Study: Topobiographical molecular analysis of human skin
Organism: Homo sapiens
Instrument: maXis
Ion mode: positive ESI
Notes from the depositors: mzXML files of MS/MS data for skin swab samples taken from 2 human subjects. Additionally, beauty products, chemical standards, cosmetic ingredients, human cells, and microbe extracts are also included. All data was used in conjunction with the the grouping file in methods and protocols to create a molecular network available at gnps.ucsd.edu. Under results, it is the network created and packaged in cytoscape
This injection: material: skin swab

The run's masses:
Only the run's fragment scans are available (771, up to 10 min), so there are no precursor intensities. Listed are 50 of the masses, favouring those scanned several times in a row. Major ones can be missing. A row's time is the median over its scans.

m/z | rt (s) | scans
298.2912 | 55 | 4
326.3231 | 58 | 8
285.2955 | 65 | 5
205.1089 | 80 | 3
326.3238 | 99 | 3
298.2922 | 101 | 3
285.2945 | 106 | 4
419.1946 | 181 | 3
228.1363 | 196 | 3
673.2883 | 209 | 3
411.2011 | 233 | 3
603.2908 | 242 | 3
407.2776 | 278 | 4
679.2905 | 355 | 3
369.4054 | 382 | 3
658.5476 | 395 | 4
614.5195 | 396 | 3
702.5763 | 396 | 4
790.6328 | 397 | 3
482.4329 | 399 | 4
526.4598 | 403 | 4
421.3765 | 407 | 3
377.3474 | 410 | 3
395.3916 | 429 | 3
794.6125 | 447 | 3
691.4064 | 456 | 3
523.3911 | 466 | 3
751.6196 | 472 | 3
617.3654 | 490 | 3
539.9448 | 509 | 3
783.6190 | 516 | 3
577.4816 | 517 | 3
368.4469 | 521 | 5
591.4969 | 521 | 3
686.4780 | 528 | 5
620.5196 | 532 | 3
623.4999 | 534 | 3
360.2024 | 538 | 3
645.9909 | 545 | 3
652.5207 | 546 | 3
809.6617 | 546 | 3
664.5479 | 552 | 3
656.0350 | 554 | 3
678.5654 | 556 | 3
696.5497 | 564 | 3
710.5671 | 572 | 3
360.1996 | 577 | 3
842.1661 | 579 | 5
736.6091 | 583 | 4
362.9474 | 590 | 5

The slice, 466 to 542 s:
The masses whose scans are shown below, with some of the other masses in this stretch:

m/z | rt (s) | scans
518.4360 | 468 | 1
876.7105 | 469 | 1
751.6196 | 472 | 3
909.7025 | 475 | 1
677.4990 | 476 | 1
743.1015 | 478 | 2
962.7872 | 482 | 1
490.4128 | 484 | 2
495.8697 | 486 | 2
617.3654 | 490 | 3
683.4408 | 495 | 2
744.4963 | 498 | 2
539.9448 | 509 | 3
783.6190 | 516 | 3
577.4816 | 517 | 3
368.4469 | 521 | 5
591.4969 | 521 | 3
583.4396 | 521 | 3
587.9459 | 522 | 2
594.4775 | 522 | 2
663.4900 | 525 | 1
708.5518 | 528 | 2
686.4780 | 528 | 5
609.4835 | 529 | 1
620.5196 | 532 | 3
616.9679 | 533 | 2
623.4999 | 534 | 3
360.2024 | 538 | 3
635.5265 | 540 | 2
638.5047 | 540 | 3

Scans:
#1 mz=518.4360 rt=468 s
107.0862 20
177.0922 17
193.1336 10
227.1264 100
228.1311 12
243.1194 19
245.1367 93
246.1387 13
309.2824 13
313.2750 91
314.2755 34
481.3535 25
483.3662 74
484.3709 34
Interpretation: A weak lead: MG 26:1;O2, C29H56O6, [M+NH4]+. This scan alone may not settle the call. Confidence 0.52.
Annotated peaks:
107.0862 C8H11+
227.1264 C12H19O4+
243.1194 C12H19O5+
245.1367 C12H21O5+
313.2750 C19H37O3+

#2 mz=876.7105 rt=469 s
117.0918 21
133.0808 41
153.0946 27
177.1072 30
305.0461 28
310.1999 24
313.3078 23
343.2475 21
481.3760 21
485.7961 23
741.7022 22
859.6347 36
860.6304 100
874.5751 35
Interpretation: Ion formula probably C56H94NO6+.

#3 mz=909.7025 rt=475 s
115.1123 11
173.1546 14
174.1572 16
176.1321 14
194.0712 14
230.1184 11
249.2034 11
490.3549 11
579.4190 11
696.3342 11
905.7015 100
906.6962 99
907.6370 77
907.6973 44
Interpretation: Ion formula probably C58H94NaO6+. This ion alone may not settle the call.

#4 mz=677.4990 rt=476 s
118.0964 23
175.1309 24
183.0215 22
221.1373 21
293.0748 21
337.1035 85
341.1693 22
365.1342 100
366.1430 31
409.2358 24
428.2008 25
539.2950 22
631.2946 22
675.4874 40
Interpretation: Ion formula probably C37H70N2NaO7+. This scan alone may not settle the call.

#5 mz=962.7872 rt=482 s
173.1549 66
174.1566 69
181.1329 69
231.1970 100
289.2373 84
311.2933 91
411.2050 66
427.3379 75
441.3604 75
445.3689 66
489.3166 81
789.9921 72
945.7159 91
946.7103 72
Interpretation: Ion formula probably C54H108NO12+. This ion alone may not settle the call.

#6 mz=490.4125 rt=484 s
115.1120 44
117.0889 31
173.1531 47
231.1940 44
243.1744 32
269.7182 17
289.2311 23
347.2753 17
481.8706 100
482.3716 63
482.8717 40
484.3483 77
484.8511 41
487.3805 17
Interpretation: Ion formula probably C27H56NO6+. This scan alone may not settle the call. Some main peaks are unassigned, so the spectrum may be mixed.

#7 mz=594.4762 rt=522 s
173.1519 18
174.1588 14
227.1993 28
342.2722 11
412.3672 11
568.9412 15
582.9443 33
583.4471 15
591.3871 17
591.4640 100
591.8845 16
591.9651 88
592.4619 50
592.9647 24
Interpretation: Ion formula probably C35H64NO6+. This scan alone may not settle the call.

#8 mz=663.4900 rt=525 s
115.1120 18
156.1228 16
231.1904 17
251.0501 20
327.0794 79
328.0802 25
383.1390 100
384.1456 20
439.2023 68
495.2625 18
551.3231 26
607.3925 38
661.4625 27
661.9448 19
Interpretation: Ion formula probably C36H68N2NaO7+. The call may need more than this one scan.

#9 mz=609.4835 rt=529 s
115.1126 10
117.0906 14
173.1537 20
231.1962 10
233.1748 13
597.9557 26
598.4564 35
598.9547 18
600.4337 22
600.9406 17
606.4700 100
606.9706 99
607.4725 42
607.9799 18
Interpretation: Ion formula probably C35H65N2O6+. This ion alone may not settle the call.

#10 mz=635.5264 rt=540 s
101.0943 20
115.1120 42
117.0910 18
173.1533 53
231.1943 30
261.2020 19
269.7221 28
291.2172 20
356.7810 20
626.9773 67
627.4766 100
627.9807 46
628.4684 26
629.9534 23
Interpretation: Ion formula probably C39H71O6+. This scan alone may not settle the call.

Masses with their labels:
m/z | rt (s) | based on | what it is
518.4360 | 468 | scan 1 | tentatively MG 26:1;O2, C29H56O6 [M+NH4]+
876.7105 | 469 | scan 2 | tentatively C56H94NO6+
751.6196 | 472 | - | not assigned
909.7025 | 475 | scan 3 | tentatively C58H94NaO6+
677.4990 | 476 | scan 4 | tentatively C37H70N2NaO7+
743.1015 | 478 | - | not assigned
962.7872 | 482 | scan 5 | tentatively C54H108NO12+
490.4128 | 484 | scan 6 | tentatively C27H56NO6+ (the spectrum may be mixed)
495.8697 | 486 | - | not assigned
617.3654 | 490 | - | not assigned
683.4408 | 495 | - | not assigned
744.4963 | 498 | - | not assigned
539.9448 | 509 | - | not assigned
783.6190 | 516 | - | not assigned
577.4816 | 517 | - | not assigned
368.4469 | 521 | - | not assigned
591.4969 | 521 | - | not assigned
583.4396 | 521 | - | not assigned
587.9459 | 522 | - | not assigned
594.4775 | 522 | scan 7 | tentatively C35H64NO6+
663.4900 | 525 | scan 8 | tentatively C36H68N2NaO7+
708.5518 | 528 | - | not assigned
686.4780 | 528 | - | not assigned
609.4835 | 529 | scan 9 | tentatively C35H65N2O6+
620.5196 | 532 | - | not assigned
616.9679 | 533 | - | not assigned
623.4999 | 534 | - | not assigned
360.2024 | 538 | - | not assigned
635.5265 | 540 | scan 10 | tentatively C39H71O6+
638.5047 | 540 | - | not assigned